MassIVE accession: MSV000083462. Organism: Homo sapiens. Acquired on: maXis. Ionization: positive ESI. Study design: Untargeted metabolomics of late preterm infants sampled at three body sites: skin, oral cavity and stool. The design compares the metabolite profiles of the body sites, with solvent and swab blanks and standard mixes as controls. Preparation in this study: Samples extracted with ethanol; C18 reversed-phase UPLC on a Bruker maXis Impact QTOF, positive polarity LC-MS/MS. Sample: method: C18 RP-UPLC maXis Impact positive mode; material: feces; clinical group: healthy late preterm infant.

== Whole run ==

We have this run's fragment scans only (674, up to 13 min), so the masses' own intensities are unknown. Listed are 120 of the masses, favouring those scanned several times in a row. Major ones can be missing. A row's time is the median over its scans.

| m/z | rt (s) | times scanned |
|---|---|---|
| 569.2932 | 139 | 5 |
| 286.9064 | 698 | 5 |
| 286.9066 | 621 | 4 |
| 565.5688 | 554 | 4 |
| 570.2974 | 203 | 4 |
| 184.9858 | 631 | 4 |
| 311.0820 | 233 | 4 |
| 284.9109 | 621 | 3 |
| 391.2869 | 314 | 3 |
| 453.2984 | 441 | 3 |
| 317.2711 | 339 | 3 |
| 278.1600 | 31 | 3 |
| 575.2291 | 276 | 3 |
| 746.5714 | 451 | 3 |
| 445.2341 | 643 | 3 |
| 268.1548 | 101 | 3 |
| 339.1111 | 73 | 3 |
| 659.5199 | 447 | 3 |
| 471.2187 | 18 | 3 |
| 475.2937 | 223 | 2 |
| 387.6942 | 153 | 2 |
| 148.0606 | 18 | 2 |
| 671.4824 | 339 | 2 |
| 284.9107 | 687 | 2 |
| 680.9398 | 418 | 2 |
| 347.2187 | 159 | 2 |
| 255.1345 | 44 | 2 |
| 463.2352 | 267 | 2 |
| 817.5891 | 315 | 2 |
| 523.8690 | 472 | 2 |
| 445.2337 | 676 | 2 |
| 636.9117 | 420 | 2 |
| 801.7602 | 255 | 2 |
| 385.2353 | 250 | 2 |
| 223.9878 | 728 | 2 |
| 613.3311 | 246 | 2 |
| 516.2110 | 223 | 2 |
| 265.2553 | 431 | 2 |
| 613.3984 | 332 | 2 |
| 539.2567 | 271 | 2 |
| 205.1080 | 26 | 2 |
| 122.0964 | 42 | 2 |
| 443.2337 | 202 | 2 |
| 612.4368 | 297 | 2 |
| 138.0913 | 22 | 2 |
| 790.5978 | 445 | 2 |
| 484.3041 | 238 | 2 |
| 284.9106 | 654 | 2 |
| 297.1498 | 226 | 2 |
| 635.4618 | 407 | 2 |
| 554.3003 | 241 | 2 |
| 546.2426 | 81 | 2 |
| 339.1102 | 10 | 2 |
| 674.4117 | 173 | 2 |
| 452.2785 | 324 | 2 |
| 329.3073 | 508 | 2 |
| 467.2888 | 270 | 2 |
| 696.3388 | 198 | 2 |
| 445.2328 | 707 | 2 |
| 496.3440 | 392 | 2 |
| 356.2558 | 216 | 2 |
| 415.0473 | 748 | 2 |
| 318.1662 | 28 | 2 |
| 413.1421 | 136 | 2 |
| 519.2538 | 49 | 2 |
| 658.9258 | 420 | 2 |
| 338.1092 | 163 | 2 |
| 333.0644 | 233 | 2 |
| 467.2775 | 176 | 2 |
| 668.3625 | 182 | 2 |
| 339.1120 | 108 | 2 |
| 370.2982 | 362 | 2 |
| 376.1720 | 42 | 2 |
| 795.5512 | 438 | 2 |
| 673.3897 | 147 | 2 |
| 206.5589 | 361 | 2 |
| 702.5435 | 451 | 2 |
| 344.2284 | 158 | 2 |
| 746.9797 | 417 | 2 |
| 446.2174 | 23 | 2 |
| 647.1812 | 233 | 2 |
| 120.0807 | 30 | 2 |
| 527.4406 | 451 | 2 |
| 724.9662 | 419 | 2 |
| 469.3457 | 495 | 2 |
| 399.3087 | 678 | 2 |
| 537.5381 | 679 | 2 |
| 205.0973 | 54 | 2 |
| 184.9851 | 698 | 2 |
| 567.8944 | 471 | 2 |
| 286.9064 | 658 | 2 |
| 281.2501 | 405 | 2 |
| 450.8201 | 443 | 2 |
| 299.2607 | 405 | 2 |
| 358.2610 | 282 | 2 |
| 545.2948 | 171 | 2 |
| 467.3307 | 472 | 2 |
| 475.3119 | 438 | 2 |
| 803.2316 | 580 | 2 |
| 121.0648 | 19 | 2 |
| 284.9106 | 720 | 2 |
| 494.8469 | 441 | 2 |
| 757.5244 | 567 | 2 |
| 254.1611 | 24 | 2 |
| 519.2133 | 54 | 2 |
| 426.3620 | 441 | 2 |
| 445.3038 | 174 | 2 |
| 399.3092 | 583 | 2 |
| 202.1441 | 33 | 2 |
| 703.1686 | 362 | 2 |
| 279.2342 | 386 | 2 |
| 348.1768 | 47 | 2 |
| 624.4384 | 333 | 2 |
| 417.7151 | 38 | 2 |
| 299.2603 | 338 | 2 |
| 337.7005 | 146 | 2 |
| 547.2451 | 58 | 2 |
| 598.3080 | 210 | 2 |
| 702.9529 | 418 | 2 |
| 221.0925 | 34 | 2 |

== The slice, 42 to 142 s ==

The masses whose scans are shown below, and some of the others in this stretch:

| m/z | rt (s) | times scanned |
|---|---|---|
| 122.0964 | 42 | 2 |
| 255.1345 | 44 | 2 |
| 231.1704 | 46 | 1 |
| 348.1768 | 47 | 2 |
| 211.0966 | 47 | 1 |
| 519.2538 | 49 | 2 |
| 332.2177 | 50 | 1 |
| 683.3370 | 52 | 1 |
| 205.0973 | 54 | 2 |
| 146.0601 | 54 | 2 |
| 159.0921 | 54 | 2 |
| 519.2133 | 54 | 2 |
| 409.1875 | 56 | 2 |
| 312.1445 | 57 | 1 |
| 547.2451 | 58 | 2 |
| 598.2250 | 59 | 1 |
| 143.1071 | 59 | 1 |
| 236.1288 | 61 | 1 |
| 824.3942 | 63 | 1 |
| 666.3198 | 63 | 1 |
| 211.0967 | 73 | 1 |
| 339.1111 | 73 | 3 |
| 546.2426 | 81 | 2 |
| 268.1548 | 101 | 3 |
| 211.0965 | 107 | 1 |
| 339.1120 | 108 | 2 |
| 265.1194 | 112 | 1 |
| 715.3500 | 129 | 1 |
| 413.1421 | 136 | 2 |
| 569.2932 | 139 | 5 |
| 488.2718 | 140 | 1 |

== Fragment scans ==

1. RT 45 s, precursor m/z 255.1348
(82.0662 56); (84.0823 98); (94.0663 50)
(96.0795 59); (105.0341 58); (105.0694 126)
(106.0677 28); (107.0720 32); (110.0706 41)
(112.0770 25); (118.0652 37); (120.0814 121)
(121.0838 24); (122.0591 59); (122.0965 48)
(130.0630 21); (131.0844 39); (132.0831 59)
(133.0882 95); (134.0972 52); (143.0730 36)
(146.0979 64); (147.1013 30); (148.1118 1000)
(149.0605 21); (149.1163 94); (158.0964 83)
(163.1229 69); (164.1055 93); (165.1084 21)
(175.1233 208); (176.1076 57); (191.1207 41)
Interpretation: Ion C12H19N2O4+, likely [M+H]+ of C12H18N2O4; structure open.

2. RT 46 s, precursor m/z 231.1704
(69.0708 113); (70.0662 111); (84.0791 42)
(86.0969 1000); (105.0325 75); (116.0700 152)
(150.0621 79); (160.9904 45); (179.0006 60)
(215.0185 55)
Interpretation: Assigned ions: 116.0700 C5H10NO2+, 86.0969 C5H12N+, 69.0708 C5H9+. Tentatively H-Ile-Val-OH, CCC(C)C(N)C(=O)NC(C(=O)O)C(C)C or a related isomer (C11H22N2O3, [M+H]+). Likely class: Carboxylic acids and derivatives.
Candidates for C11H22N2O3 [M+H]+, with the chance of each:
- H-Ile-Val-OH, CCC(C)C(N)C(=O)NC(C(=O)O)C(C)C (49%)
- Leucylvaline, CC(C)CC(N)C(=O)NC(C(=O)O)C(C)C (6%)
- none of these (45%)

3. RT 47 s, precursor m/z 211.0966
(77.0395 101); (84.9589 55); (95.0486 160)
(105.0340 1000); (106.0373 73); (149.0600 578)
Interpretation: Assigned product ions: 149.0600 C9H9O2+, 105.0340 C7H5O+. [M+H]+ of C11H14O4, probably 2-(2-Hydroxyethoxy)ethyl benzoate, O=C(OCCOCCO)c1ccccc1.
Candidates for C11H14O4 [M+H]+, with the chance of each:
- 2-(2-Hydroxyethoxy)ethyl benzoate, O=C(OCCOCCO)c1ccccc1 (74%)
- none of these (26%)

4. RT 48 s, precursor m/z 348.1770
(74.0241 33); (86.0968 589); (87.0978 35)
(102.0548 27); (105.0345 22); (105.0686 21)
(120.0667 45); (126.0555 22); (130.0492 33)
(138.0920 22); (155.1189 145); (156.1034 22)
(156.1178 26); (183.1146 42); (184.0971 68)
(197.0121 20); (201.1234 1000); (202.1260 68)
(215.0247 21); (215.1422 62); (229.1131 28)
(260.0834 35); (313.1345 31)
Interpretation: Peaks explained: 201.1234 C9H17N2O3+, 184.0971 C9H14NO3+, 155.1189 C8H15N2O+, 86.0968 C5H12N+. Ion C14H26N3O7+, likely [M+H]+ of C14H25N3O7; structure open.
Candidates for C14H25N3O7 [M+H]+, with the chance of each:
- Asp-Leu-Thr, CC(C)CC(NC(=O)C(N)CC(=O)O)C(=O)NC(C(=O)O)C(C)O (20%)
- Asp-Ile-Thr, CCC(C)C(NC(=O)C(N)CC(=O)O)C(=O)NC(C(=O)O)C(C)O (13%)
- none of these (67%)

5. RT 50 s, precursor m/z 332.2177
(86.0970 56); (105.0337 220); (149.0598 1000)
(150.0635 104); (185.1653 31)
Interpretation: Ion C15H30N3O5+, likely [M+H]+ of C15H29N3O5; structure open. A better scan would help confirm this.

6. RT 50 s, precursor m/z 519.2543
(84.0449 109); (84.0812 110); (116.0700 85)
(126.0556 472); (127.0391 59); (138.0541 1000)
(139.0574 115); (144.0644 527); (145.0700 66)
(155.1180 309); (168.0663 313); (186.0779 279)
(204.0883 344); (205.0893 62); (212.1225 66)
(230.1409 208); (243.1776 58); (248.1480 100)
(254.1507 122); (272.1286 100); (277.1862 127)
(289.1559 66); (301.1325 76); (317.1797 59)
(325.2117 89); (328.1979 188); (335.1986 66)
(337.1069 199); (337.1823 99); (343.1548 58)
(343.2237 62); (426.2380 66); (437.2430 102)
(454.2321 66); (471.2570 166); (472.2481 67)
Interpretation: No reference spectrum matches. No confident formula. Fragments with one fitting formula: 116.0700 C5H10NO2+, 84.0812 C5H10N+.

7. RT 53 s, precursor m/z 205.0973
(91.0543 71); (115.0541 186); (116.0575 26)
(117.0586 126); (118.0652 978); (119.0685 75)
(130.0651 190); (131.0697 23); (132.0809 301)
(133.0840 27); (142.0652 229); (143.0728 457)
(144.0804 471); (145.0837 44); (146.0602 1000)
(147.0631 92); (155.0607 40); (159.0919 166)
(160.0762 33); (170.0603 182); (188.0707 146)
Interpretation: Fragments: 146.0602 C9H8NO+, 144.0804 C10H10N+, 118.0652 C8H8N+. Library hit: Tryptophan; C11H12N2O2; [M+H]+; NC(Cc1c[nH]c2ccccc12)C(=O)O. Isomers are not excluded.

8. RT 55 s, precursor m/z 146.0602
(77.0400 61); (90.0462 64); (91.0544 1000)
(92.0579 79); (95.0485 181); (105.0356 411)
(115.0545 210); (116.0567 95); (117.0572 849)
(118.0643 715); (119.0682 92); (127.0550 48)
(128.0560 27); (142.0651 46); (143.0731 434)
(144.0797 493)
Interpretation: Peaks explained: 118.0643 C8H8N+, 91.0544 C7H7+. Composition C9H8NO+; not identified further. Likely class: Indoles and derivatives. May be an in-source fragment.

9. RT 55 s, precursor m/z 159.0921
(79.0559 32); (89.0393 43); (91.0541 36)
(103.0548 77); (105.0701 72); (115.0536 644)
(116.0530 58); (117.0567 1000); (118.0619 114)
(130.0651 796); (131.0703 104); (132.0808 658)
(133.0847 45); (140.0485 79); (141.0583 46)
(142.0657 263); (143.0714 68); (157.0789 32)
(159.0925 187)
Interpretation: Ion C10H11N2+, likely [M+H]+ of C10H10N2; structure open. Likely class: Indoles and derivatives.
Candidates for C10H10N2 [M+H]+, with the chance of each:
- 1,2,3,4-tetrahydropyrrolo[2,3-b]indole, c1ccc2c3c([nH]c2c1)NCC3 (39%)
- 3-(aziridin-2-yl)-1H-indole, c1ccc2c(C3CN3)c[nH]c2c1 (10%)
- 2-(1H-indol-3-yl)ethanimine, N=CCc1c[nH]c2ccccc12 (6%)
- none of these (45%)

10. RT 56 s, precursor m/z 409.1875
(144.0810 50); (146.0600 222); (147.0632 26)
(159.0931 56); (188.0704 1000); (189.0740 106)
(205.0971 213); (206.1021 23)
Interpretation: Elutes with scan 7, and together they fit one molecule, C11H12N2O2, as [M+H]+ there and [2M+H]+ here. So this ion is probably C22H25N4O4+.

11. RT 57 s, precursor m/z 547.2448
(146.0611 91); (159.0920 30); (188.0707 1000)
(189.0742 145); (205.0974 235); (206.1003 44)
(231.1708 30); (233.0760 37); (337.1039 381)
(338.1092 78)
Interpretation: Ion C32H33F2N2O4+; neutral C32H32F2N2O4, RDBE 17; structure open.

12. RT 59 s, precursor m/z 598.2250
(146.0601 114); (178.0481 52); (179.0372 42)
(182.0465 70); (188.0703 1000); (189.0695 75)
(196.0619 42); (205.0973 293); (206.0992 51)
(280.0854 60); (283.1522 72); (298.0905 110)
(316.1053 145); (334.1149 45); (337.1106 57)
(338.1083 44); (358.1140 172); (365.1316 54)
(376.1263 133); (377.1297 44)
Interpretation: Tentative composition C28H33FN7O5S+.

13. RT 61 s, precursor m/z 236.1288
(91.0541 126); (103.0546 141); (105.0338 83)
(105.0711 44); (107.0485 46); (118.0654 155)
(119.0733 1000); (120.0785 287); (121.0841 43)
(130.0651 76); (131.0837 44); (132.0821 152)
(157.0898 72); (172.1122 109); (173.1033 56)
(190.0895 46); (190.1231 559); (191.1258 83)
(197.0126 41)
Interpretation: Fragment formulas: 190.1231 C12H16NO+, 132.0821 C9H10N+, 118.0654 C8H8N+, 103.0546 C8H7+. Ion C13H18NO3+, likely [M+H]+ of C13H17NO3; structure open.
Candidates for C13H17NO3 [M+H]+, with the chance of each:
- CC(=O)C(C)NC(Cc1ccccc1)C(=O)O (in silico) (19%)
- none of these (81%)

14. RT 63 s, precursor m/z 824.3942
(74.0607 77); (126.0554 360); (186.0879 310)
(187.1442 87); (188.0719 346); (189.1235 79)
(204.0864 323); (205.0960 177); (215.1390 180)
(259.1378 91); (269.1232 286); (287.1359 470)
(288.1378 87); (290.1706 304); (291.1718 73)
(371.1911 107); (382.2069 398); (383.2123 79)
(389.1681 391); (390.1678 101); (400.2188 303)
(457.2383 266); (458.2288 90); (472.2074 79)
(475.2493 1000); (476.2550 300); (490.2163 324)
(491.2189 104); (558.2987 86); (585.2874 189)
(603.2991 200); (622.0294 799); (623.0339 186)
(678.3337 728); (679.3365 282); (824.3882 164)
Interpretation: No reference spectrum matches. No confident formula. Mass differences fit C6H10O4 to 678.3337. Fragments with one fitting formula: 74.0607 C3H8NO+.

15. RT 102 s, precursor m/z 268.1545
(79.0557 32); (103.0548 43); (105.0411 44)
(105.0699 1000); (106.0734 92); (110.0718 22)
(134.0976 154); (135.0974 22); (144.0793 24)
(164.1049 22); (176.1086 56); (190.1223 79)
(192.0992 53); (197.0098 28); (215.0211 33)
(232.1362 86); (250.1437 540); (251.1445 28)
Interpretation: Fragment formulas: 250.1437 C14H20NO3+, 134.0976 C9H12N+, 105.0699 C8H9+. Ion C14H22NO4+, likely [M+H]+ of C14H21NO4; structure open.
Candidates for C14H21NO4 [M+H]+, with the chance of each:
- CC1OC(O)C(NCCc2ccccc2)C(O)C1O (in silico) (11%)
- 2-methyl-6-(2-phenylethylamino)oxane-3,4,5-triol, CC1OC(NCCc2ccccc2)C(O)C(O)C1O (5%)
- none of these (84%)

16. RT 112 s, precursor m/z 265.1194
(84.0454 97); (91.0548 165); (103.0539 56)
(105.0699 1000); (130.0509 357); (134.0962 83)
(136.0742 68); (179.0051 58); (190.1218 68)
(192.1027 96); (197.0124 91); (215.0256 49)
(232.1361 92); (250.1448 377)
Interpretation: Assigned ions: 130.0509 C5H8NO3+, 105.0699 C8H9+. Ion C13H17N2O4+, likely [M+H]+ of C13H16N2O4; structure open.

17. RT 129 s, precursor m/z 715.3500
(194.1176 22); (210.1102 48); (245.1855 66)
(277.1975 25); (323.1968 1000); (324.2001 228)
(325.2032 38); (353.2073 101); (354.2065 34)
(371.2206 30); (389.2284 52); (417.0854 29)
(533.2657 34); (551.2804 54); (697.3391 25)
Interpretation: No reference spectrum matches. Tentative formulas, best first: C37H51N2O12+, score 0.16.

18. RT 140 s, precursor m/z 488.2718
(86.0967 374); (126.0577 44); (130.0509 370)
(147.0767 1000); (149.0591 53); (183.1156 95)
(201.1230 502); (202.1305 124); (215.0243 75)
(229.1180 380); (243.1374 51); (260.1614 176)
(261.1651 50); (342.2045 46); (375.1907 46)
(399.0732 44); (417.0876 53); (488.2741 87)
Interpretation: Assigned product ions: 342.2045 C16H28N3O5+, 260.1614 C11H22N3O4+, 202.1305 C7H16N5O2+, 147.0767 C5H11N2O3+, 130.0509 C5H8NO3+, 86.0967 C5H12N+. Ion C21H38N5O8+, likely [M+H]+ of C21H37N5O8; structure open.

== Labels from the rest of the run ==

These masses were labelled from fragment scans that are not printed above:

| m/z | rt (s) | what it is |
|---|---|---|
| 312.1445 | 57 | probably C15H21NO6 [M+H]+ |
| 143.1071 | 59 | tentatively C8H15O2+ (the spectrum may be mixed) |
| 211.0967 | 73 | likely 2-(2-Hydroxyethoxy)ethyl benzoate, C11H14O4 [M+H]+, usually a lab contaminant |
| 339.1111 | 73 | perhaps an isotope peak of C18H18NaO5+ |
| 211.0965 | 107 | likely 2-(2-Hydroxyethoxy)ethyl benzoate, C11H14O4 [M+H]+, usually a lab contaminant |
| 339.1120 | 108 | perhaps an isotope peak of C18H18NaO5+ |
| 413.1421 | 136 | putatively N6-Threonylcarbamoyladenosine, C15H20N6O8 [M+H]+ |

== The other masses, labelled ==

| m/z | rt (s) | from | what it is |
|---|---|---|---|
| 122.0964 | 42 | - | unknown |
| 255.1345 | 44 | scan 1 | probably C12H18N2O4 [M+H]+ |
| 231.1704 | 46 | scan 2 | tentatively H-Ile-Val-OH or an isomer, C11H22N2O3 [M+H]+ |
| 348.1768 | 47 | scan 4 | probably C14H25N3O7 [M+H]+ |
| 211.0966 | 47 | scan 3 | likely 2-(2-Hydroxyethoxy)ethyl benzoate, C11H14O4 [M+H]+, usually a lab contaminant |
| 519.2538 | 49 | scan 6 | unknown |
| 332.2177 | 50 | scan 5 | probably C15H29N3O5 [M+H]+ |
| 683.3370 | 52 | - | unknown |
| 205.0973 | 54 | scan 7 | putatively Tryptophan, C11H12N2O2 [M+H]+ |
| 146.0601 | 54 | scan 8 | C9H8NO+ |
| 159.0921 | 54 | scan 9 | probably C10H10N2 [M+H]+ |
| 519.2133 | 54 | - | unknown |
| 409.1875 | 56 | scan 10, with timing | probably [2M+H]+ of the molecule that gives 205.0973 (putatively Tryptophan) |
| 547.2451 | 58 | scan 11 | C32H33F2N2O4+ |
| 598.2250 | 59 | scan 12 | tentatively C28H33FN7O5S+ |
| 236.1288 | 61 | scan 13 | probably C13H17NO3 [M+H]+ |
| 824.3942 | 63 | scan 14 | unknown |
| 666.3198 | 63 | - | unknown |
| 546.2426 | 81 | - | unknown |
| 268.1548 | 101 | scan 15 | probably C14H21NO4 [M+H]+ |
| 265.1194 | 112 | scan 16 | probably C13H16N2O4 [M+H]+ |
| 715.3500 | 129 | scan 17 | unknown |
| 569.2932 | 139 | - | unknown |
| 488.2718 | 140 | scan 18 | probably C21H37N5O8 [M+H]+ |

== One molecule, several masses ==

- At 54 s, 2 masses probably come from one molecule, putatively Tryptophan (C11H12N2O2): 205.0973 [M+H]+ and 409.1875 [2M+H]+.